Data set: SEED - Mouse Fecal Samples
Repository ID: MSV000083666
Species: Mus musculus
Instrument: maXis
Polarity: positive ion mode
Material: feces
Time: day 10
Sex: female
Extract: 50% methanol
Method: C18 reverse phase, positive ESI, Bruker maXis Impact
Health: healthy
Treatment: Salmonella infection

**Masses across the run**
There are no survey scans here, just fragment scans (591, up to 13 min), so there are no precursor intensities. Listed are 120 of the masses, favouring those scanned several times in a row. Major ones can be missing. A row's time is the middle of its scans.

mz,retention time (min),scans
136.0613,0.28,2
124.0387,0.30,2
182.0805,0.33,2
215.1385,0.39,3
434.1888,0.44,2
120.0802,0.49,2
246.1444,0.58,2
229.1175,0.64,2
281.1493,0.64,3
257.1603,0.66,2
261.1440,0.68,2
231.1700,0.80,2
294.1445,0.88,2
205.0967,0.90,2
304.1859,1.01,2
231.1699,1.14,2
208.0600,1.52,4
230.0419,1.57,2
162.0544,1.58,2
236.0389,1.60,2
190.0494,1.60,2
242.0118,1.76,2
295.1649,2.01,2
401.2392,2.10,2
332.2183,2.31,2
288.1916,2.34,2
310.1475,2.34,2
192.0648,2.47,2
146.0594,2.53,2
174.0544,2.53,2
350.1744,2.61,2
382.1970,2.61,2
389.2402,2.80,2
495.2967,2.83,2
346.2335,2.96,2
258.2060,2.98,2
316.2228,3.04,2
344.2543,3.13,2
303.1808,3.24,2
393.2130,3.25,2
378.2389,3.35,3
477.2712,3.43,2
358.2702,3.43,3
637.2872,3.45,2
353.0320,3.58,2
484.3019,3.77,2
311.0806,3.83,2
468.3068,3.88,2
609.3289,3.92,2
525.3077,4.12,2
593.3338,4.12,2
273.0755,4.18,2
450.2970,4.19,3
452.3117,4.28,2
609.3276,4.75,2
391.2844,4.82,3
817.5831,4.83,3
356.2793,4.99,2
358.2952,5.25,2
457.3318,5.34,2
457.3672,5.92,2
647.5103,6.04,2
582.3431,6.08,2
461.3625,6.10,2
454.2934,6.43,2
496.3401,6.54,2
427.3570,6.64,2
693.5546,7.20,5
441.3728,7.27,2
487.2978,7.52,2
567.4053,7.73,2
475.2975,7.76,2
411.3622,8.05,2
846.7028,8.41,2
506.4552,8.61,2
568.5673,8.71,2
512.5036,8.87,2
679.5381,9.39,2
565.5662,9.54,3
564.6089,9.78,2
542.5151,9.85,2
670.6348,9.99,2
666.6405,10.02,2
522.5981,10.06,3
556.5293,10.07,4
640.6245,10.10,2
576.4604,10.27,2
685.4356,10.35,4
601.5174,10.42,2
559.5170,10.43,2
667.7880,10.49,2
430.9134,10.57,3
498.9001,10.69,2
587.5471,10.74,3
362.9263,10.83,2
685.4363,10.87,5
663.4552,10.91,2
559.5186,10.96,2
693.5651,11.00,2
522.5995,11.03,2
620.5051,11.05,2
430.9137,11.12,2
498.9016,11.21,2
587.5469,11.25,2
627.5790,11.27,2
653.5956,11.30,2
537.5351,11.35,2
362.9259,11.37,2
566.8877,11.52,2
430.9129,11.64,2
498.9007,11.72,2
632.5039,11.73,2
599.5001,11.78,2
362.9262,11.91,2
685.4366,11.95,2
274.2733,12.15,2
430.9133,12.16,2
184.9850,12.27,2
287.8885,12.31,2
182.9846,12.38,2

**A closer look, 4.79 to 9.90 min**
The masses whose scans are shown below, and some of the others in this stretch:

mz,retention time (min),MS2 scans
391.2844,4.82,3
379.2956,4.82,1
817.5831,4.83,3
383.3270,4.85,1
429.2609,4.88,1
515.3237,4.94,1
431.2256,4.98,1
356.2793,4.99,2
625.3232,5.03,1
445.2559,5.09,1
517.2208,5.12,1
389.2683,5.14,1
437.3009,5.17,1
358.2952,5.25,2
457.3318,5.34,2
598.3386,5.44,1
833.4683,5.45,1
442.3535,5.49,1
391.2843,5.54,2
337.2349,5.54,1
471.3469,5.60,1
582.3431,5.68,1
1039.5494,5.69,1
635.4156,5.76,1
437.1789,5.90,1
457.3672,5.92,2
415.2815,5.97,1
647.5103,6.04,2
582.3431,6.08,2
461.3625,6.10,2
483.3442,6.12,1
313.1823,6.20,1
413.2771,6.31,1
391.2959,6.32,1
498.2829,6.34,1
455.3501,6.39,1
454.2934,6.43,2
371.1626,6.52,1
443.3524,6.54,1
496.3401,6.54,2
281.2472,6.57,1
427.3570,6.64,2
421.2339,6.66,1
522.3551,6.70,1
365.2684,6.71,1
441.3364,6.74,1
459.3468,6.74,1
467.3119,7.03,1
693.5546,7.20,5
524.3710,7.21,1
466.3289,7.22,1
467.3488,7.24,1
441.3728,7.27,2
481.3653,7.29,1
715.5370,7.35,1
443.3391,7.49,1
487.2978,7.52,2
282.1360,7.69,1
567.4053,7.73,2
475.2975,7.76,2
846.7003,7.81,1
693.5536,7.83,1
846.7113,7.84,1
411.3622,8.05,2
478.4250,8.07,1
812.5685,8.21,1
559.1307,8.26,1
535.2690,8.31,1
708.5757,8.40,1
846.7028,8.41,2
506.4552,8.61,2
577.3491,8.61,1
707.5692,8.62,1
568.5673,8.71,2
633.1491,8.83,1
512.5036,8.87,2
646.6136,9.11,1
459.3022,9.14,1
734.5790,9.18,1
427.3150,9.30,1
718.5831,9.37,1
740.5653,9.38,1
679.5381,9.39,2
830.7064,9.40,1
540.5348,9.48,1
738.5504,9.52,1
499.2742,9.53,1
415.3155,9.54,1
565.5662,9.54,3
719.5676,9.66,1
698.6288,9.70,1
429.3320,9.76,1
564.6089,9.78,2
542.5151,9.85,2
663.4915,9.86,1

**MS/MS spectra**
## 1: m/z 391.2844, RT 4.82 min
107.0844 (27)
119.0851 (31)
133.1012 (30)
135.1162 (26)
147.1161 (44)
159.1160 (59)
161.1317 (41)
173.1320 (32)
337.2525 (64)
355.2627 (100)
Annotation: Likely formula C24H38O4 ([M+H]+, ion C24H39O4+). Class: Steroids and steroid derivatives.
Annotated peaks: 355.2627 C24H35O2+ | 337.2525 C24H33O+ | 173.1320 C13H17+ | 161.1317 C12H17+ | 159.1160 C12H15+ | 147.1161 C11H15+ | 135.1162 C10H15+ | 133.1012 C10H13+ | 119.0851 C9H11+ | 107.0844 C8H11+
Structure candidates, most likely first: CC(CCC(=O)O)C1CCC2C3CC(=O)C4CC(O)CCC4(C)C3CCC12C as [M+H]+ (16%) | 3beta,7beta-Dihydroxychol-5-en-24-oic Acid, CC(CCC(=O)O)C1CCC2C3C(O)C=C4CC(O)CCC4(C)C3CCC12C as [M+H]+ (6%) | Muricholic acid, CC(CCC(=O)O)C1CCC2C3C(O)C(O)C4CC(O)CCC4(C)C3CCC12C as [M+H-H2O]+ (4%) | 12alpha-hydroxy-3-oxo-5beta-cholan-24-oate, CC(CCC(=O)O)C1CCC2C3CCC4CC(=O)CCC4(C)C3CC(O)C12C as [M+H]+ (4%) | not listed (70%)

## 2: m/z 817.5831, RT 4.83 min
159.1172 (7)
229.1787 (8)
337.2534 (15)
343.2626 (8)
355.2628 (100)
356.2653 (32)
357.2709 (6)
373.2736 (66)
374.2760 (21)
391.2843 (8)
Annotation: Composition C48H81O10+; not identified further. Class: Steroids and steroid derivatives.
Annotated peaks: 391.2843 C24H39O4+ | 373.2736 C24H37O3+ | 355.2628 C24H35O2+ | 343.2626 C23H35O2+ | 229.1787 C13H25O3+

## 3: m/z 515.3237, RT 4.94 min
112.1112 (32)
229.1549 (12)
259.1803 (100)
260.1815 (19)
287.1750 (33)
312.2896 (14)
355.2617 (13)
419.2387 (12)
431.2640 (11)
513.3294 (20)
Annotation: Fragments with one fitting formula: 112.1112 C7H14N+. No formula scored well. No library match.

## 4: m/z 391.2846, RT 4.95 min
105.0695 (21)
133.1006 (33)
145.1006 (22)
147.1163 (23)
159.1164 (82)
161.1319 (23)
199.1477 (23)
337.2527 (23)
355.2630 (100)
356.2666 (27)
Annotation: Composition C24H39O4+; not identified further. Class: Steroids and steroid derivatives.
Annotated peaks: 355.2630 C24H35O2+ | 337.2527 C24H33O+ | 199.1477 C15H19+ | 161.1319 C12H17+ | 159.1164 C12H15+ | 147.1163 C11H15+ | 145.1006 C11H13+ | 133.1006 C10H13+ | 105.0695 C8H9+

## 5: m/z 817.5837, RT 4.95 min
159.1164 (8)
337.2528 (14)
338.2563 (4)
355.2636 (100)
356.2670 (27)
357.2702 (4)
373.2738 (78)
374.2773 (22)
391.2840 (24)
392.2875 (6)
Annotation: Composition C48H81O10+; not identified further. Class: Steroids and steroid derivatives.
Annotated peaks: 391.2840 C24H39O4+ | 373.2738 C24H37O3+ | 355.2636 C24H35O2+ | 337.2528 C24H33O+ | 159.1164 C12H15+

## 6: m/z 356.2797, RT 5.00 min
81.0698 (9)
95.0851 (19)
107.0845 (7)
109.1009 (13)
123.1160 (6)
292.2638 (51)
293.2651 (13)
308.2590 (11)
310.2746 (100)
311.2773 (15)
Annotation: Likely formula C20H37NO4 ([M+H]+, ion C20H38NO4+).
Annotated peaks: 310.2746 C19H36NO2+ | 308.2590 C19H34NO2+ | 292.2638 C19H34NO+ | 123.1160 C9H15+ | 109.1009 C8H13+ | 107.0845 C8H11+ | 95.0851 C7H11+ | 81.0698 C6H9+
Structure candidates for C20H37NO4 [M+H]+, most likely first: NC(CCCCCCCCC=CCCCCCCCC(=O)O)C(=O)O (in silico) (15%) | 18-(carboxymethylamino)octadec-9-enoic acid, O=C(O)CCCCCCCC=CCCCCCCCCNCC(=O)O (11%) | not listed (74%)

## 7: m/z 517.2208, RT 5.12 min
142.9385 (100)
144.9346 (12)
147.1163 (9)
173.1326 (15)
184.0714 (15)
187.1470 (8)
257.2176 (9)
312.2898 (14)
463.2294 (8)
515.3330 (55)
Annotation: Fragments with one fitting formula: 173.1326 C13H17+, 147.1163 C11H15+. No formula scored well. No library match.

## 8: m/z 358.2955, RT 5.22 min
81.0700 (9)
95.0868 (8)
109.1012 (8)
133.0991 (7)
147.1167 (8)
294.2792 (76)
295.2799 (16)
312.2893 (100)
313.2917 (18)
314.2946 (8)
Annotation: Composition C20H40NO4+; not identified further.
Annotated peaks: 312.2893 C19H38NO2+ | 294.2792 C19H36NO+ | 147.1167 C11H15+ | 109.1012 C8H13+ | 81.0700 C6H9+

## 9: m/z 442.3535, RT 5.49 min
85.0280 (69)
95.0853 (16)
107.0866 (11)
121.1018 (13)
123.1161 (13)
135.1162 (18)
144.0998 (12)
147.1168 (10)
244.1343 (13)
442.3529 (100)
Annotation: Composition C25H48NO5+; not identified further. Class: Fatty Acyls. This scan alone may not settle the call.
Annotated peaks: 442.3529 precursor | 147.1168 C11H15+ | 135.1162 C10H15+ | 123.1161 C9H15+ | 95.0853 C7H11+ | 85.0280 C4H5O2+

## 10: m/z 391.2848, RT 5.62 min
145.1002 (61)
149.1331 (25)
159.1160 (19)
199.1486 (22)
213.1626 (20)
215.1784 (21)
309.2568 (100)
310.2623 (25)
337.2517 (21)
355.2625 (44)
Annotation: Level 2: 12-Ketolithocholic acid | C24H38O4 | [M+H]+ | CC(CCC(=O)O)C1CCC2C3CCC4CC(O)CCC4(C)C3CC(=O)C12C A positional isomer or stereoisomer could give the same spectrum. Class: Lipids and lipid-like molecules > Steroids and steroid derivatives.
Annotated peaks: 355.2625 C24H35O2+ | 337.2517 C24H33O+ | 309.2568 C23H33+ | 215.1784 C16H23+ | 213.1626 C16H21+ | 199.1486 C15H19+ | 159.1160 C12H15+ | 145.1002 C11H13+

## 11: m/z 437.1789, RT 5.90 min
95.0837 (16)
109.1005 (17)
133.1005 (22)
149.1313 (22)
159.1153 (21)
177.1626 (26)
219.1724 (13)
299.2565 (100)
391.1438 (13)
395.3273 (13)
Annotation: Fragments with one fitting formula: 159.1153 C12H15+, 149.1313 C11H17+, 133.1005 C10H13+, 109.1005 C8H13+. No formula scored well. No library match.

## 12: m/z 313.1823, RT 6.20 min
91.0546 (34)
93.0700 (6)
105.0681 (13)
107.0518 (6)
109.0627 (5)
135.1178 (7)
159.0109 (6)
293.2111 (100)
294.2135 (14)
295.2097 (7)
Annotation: Fragments with one fitting formula: 93.0700 C7H9+, 91.0546 C7H7+. No formula scored well. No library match.

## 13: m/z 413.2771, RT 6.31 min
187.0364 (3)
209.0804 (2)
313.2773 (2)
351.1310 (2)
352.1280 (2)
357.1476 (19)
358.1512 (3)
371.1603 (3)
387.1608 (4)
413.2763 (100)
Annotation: Tentative composition C23H38N2NaO3+.

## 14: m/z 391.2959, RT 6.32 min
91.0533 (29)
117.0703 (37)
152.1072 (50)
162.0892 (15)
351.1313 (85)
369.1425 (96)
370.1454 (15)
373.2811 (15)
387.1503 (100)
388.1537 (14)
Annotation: Fragments with one fitting formula: 152.1072 C9H14NO+, 117.0703 C9H9+, 91.0533 C7H7+. No formula scored well. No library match.

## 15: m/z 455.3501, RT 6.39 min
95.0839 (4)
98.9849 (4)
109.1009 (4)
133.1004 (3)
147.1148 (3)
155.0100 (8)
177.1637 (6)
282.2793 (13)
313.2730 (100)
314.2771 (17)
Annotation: Tentative composition C30H47O3+. This scan alone may not settle the call.
Annotated peaks: 313.2730 C19H37O3+ | 177.1637 C13H21+ | 109.1009 C8H13+

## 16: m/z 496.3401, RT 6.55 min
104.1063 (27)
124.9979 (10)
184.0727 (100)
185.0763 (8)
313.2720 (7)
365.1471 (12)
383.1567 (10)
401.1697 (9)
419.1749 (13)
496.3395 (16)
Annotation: LPC 16:0, C24H50NO7P, [M+H]+; lysophosphatidylcholine by its class-specific fragments.
Annotated peaks: 496.3395 precursor | 313.2720 C19H37O3+ | 184.0727 C5H15NO4P+ | 104.1063 C5H14NO+

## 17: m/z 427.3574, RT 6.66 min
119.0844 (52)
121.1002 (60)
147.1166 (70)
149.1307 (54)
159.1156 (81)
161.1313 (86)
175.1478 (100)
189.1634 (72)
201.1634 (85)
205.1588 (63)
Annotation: Composition C29H47O2+; not identified further.
Annotated peaks: 205.1588 C14H21O+ | 201.1634 C15H21+ | 189.1634 C14H21+ | 175.1478 C13H19+ | 161.1313 C12H17+ | 159.1156 C12H15+ | 147.1166 C11H15+ | 121.1002 C9H13+ | 119.0844 C9H11+

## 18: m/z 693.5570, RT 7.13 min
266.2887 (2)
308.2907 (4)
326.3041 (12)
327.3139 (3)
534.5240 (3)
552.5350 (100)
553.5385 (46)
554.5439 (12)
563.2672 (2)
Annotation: Lipid PE-Cer 35:0;O3 (C37H77N2O7P, [M+H]+); chains and positions are not fixed.
Annotated peaks: 552.5350 C35H70NO3+ | 326.3041 C20H40NO2+

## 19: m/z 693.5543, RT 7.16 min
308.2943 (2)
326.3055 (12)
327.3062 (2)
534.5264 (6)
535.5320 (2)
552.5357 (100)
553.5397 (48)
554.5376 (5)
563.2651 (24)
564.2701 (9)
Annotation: Lipid PE-Cer 35:0;O3 (C37H77N2O7P, [M+H]+); chains and positions are not fixed.
Annotated peaks: 552.5357 C35H70NO3+ | 326.3055 C20H40NO2+

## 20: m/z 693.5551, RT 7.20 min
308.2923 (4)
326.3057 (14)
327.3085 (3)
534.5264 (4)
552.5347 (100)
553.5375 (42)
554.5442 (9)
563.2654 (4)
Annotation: Lipid PE-Cer 35:0;O3 (C37H77N2O7P, [M+H]+); chains and positions are not fixed.
Annotated peaks: 552.5347 C35H70NO3+ | 326.3057 C20H40NO2+

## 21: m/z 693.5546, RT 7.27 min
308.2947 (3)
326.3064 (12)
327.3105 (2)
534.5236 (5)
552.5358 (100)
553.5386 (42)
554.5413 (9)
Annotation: Lipid PE-Cer 35:0;O3 (C37H77N2O7P, [M+H]+); chains and positions are not fixed.
Annotated peaks: 552.5358 C35H70NO3+ | 534.5236 C35H68NO2+

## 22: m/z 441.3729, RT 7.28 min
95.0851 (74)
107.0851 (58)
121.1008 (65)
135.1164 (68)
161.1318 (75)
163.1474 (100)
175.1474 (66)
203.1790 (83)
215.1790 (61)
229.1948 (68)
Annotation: [M+H]+ of Soyaspongenol C (C30H48O2); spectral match. CC1(C)C=CC2(C)CCC3(C)C(=CCC4C5(C)CCC(O)C(C)(CO)C5CCC43C)C2C1 A positional isomer or stereoisomer could give the same spectrum. Compound class: Lipids and lipid-like molecules / Prenol lipids.
Annotated peaks: 229.1948 C17H25+ | 215.1790 C16H23+ | 203.1790 C15H23+ | 175.1474 C13H19+ | 163.1474 C12H19+ | 161.1318 C12H17+ | 135.1164 C10H15+ | 121.1008 C9H13+ | 107.0851 C8H11+ | 95.0851 C7H11+

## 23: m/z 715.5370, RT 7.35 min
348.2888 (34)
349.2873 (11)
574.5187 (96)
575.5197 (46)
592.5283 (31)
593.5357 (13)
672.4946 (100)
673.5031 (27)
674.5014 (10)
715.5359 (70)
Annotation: Likely formula C37H77N2O7P ([M+Na]+, ion C37H77N2NaO7P+). Class: Organic phosphoric acids and derivatives.
Annotated peaks: 715.5359 precursor | 672.4946 C35H72NNaO7P+ | 348.2888 C22H38NO2+

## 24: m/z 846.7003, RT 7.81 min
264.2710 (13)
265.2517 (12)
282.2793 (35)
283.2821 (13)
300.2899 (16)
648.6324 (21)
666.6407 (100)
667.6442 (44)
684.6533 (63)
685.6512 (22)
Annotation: Likely formula C48H95NO10 ([M+H]+, ion C48H96NO10+). Class: Sphingolipids.
Annotated peaks: 666.6407 C42H84NO4+ | 300.2899 C18H38NO2+ | 282.2793 C18H36NO+ | 265.2517 C18H33O+

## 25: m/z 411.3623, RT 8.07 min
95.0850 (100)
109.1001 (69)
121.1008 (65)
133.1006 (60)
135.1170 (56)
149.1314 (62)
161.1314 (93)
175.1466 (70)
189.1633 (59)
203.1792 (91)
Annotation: Level 3: related to the [M+H]+ ion of Soyaspongenol C, CC1(C)C=CC2(C)CCC3(C)C(=CCC4C5(C)CCC(O)C(C)(CO)C5CCC43C)C2C1, with -CH2O (-30.0106 Da). Likely C29H46O, observed as [M+H]+. The formula is firmer than the structure.
Annotated peaks: 203.1792 C15H23+ | 189.1633 C14H21+ | 175.1466 C13H19+ | 161.1314 C12H17+ | 149.1314 C11H17+ | 135.1170 C10H15+ | 133.1006 C10H13+ | 121.1008 C9H13+ | 109.1001 C8H13+ | 95.0850 C7H11+

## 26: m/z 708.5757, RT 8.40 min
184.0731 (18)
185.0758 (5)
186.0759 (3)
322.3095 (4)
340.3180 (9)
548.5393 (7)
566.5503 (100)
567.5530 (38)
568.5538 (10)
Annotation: Tentative composition C42H78NO7+.
Annotated peaks: 566.5503 C36H72NO3+ | 548.5393 C36H70NO2+ | 340.3180 C21H42NO2+ | 322.3095 C21H40NO+

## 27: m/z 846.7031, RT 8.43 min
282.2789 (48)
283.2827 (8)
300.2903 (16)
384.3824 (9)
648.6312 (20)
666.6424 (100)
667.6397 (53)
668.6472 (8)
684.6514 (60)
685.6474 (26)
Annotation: Composition C48H96NO10+; not identified further. Class: Sphingolipids.
Annotated peaks: 685.6474 C46H85O3+ | 684.6514 C42H86NO5+ | 667.6397 C46H83O2+ | 384.3824 C24H50NO2+ | 300.2903 C18H38NO2+ | 282.2789 C18H36NO+

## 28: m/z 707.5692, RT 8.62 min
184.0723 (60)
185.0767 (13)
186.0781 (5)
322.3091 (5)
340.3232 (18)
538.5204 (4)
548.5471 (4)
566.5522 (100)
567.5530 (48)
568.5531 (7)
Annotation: Composition C38H80N2O7P+; not identified further.
Annotated peaks: 322.3091 C21H40NO+ | 184.0723 C5H15NO4P+

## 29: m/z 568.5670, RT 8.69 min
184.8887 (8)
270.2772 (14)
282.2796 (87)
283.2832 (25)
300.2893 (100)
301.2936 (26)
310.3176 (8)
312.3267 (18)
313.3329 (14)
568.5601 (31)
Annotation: Composition C36H74NO3+; not identified further.
Annotated peaks: 568.5601 precursor | 312.3267 C20H42NO+ | 300.2893 C18H38NO2+ | 282.2796 C18H36NO+ | 270.2772 C17H36NO+

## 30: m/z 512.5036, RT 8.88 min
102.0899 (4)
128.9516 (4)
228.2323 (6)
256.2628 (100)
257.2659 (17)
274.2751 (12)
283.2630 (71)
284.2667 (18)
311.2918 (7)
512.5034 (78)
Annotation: Composition C32H66NO3+; not identified further. This scan alone may not settle the call.
Annotated peaks: 512.5034 precursor | 311.2918 C20H39O2+ | 283.2630 C18H35O2+ | 256.2628 C16H34NO+ | 228.2323 C14H30NO+

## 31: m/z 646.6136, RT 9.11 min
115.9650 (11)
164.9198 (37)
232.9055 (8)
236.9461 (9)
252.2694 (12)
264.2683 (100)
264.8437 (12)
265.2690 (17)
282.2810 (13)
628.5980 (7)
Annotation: Composition C42H80NO3+; not identified further. This scan alone may not settle the call.

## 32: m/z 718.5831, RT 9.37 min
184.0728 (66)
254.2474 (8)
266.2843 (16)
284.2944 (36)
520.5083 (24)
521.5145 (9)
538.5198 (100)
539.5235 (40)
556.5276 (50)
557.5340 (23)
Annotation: Losses from the precursor: C6H10O5 to 556.5276, C6H12O6 to 538.5198. No formula scored well. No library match.

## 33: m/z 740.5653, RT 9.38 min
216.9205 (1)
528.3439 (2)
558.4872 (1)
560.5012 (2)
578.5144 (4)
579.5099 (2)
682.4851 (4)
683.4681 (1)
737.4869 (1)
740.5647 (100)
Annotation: Probably HexCer 34:0;O3, C40H79NO9, as [M+Na]+. This ion alone may not settle the call.
Annotated peaks: 740.5647 precursor | 682.4851 C36H69NNaO9+ | 578.5144 C36H68NO4+ | 560.5012 C34H67NNaO3+

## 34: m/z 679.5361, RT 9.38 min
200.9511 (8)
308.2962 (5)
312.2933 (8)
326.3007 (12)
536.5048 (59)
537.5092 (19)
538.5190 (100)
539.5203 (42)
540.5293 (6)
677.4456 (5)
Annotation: Lipid PE-Cer 34:0;O3 (C36H75N2O7P, [M+H]+); chains and positions are not fixed.
Annotated peaks: 538.5190 C34H68NO3+

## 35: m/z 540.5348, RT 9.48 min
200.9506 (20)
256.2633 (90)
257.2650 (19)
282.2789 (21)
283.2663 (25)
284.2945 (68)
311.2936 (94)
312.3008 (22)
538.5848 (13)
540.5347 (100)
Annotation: Composition C34H70NO3+; not identified further.
Annotated peaks: 540.5347 precursor | 311.2936 C20H39O2+ | 284.2945 C18H38NO+ | 282.2789 C18H36NO+ | 256.2633 C16H34NO+

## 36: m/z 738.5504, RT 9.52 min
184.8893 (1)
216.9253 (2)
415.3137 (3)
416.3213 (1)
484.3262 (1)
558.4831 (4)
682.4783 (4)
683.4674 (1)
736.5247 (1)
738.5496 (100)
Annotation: Tentative composition C40H77NNaO9+. This scan alone may not settle the call.

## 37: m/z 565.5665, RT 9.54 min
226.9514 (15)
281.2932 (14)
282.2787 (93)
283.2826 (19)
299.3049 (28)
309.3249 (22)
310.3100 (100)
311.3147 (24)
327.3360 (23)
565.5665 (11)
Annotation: Likely N-[2-(hexadecanoylamino)ethyl]octadecanamide, CCCCCCCCCCCCCCCCCC(=O)NCCNC(=O)CCCCCCCCCCCCCCC or a close isomer (C36H72N2O2, [M+H]+).
Annotated peaks: 565.5665 precursor | 327.3360 C20H43N2O+ | 310.3100 C20H40NO+ | 309.3249 C20H41N2+ | 299.3049 C18H39N2O+ | 282.2787 C18H36NO+ | 281.2932 C18H37N2+

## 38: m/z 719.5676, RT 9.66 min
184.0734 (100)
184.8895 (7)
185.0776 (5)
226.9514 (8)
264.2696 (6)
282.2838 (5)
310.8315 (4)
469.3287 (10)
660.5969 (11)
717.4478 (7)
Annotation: Probably SM 34:1;O3, C39H79N2O7P, as [M+H]+.
Annotated peaks: 469.3287 C23H50O7P+ | 184.0734 C5H15NO4P+

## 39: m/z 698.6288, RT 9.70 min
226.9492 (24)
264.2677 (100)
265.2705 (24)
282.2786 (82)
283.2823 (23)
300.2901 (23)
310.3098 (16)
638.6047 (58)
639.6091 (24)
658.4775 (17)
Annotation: Composition C42H84NO6+; not identified further. Class: Sphingolipids.
Annotated peaks: 638.6047 C40H80NO4+ | 310.3098 C20H40NO+ | 300.2901 C18H38NO2+ | 282.2786 C18H36NO+ | 264.2677 C18H34N+

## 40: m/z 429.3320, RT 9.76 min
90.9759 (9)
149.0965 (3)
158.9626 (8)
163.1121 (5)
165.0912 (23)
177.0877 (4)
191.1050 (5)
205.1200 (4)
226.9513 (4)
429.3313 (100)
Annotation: Fragments with one fitting formula: 165.0912 C10H13O2+, 163.1121 C11H15O+, 149.0965 C10H13O+. No formula scored well. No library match.

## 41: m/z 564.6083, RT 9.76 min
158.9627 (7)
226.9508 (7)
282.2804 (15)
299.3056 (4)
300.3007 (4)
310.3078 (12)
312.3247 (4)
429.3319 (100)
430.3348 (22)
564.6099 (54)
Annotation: Reads as inorganic or metal-containing ion. This scan alone may not settle the call.

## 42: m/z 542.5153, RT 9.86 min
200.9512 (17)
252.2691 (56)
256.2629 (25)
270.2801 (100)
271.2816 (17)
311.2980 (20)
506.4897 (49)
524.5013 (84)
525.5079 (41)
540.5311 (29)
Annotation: Composition C33H68NO4+; not identified further. Class: Sphingolipids.
Annotated peaks: 524.5013 C33H66NO3+ | 506.4897 C33H64NO2+ | 256.2629 C16H34NO+ | 252.2691 C17H34N+

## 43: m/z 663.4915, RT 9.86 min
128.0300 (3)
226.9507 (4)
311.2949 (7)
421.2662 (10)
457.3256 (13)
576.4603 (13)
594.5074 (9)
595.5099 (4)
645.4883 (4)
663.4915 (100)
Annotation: [M+Na]+ of C36H68N2O7; a weak lead is Topostin D (D640), CCCCCCCCCCCCCC(CC(=O)NCC(=O)NC(CO)C(=O)O)OC(=O)CCCCCCCCCCCC(C)C or something close to it. Class: Carboxylic acids and derivatives.
Annotated peaks: 594.5074 C36H68NO5+ | 421.2662 C21H38N2NaO5+ | 311.2949 C20H39O2+

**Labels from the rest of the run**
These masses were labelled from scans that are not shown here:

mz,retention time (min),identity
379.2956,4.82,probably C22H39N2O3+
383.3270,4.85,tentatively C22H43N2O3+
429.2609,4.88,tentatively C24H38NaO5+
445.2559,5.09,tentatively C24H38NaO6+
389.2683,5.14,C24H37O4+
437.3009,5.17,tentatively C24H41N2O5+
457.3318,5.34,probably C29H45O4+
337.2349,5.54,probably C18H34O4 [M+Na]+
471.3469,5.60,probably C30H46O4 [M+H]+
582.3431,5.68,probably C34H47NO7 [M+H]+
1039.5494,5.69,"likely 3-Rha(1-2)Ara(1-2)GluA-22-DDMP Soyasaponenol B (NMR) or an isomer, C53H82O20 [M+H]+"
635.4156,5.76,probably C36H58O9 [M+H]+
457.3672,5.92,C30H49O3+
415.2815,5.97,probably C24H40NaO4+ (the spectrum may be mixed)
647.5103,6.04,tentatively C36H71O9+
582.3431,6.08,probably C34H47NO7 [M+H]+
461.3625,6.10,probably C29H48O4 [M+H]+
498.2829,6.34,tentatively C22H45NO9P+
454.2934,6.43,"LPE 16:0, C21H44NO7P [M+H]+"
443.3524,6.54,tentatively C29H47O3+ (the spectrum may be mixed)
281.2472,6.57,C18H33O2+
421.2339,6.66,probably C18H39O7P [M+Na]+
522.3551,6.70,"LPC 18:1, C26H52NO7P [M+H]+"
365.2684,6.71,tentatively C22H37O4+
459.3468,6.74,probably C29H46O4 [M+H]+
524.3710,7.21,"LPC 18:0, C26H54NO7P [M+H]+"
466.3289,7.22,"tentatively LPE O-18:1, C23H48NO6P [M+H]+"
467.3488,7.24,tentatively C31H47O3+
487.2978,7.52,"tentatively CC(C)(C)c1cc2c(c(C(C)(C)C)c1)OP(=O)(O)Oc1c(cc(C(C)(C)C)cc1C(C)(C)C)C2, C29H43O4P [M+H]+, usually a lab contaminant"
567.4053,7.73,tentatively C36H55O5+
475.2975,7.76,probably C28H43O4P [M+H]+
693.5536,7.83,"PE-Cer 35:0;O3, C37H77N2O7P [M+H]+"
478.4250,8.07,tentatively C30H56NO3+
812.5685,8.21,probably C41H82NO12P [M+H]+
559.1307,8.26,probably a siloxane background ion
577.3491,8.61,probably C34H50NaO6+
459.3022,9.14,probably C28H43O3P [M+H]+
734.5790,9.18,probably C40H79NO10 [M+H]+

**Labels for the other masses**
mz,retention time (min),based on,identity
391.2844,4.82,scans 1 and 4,probably C24H38O4 [M+H]+
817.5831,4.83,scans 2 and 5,C48H81O10+
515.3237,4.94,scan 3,unknown
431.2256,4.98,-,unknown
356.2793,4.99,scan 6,probably C20H37NO4 [M+H]+
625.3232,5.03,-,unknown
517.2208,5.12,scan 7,unknown
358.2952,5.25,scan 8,C20H40NO4+
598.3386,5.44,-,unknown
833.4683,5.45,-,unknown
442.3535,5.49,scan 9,probably C25H48NO5+
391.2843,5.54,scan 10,"putatively 12-Ketolithocholic acid, C24H38O4 [M+H]+"
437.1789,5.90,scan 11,unknown
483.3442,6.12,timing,probably [M+Na]+ of the molecule that gives 461.3625 (C29H48O4)
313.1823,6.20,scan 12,unknown
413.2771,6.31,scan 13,tentatively C23H38N2NaO3+
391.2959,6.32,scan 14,unknown
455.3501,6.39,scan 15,tentatively C30H47O3+
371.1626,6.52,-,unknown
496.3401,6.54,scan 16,"LPC 16:0, C24H50NO7P [M+H]+"
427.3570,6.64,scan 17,C29H47O2+
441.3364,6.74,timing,probably [M+H-H2O]+ of the molecule that gives 459.3468 (C29H46O4)
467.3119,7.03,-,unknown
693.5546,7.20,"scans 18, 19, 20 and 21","PE-Cer 35:0;O3, C37H77N2O7P [M+H]+"
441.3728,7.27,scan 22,"putatively Soyaspongenol C, C30H48O2 [M+H]+"
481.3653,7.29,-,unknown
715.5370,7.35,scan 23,probably C37H77N2O7P [M+Na]+
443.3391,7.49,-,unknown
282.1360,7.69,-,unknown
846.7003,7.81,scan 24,probably C48H95NO10 [M+H]+
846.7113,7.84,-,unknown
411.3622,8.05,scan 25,probably C29H46O [M+H]+
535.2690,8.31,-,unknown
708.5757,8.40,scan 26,tentatively C42H78NO7+
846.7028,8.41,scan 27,C48H96NO10+
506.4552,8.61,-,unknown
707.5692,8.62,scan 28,C38H80N2O7P+
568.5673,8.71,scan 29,C36H74NO3+
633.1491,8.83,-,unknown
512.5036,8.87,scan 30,probably C32H66NO3+
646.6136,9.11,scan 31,probably C42H80NO3+
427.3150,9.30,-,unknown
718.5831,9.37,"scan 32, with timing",probably [M+H]+ of the molecule that gives 740.5653 (likely HexCer 34:0;O3)
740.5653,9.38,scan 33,"likely HexCer 34:0;O3, C40H79NO9 [M+Na]+"
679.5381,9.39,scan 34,"PE-Cer 34:0;O3, C36H75N2O7P [M+H]+"
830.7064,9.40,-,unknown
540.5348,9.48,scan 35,C34H70NO3+
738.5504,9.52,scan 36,tentatively C40H77NNaO9+
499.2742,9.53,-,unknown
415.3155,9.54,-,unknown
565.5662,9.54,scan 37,"likely N-[2-(hexadecanoylamino)ethyl]octadecanamide or an isomer, C36H72N2O2 [M+H]+, usually a lab contaminant"
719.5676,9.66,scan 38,"likely SM 34:1;O3, C39H79N2O7P [M+H]+"
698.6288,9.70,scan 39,C42H84NO6+
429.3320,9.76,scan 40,unknown
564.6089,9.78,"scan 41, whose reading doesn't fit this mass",unknown
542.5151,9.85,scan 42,C33H68NO4+
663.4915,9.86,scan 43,"tentatively Topostin D (D640) or an isomer, C36H68N2O7 [M+Na]+"

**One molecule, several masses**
- At 6.10 min, 2 masses probably come from one molecule, C29H48O4: 461.3625 [M+H]+ and 483.3442 [M+Na]+.
- At 6.74 min, 2 masses probably come from one molecule, C29H46O4: 459.3468 [M+H]+ and 441.3364 [M+H-H2O]+.
- At 9.38 min, 2 masses probably come from one molecule, likely HexCer 34:0;O3 (C40H79NO9): 740.5653 [M+Na]+ and 718.5831 [M+H]+.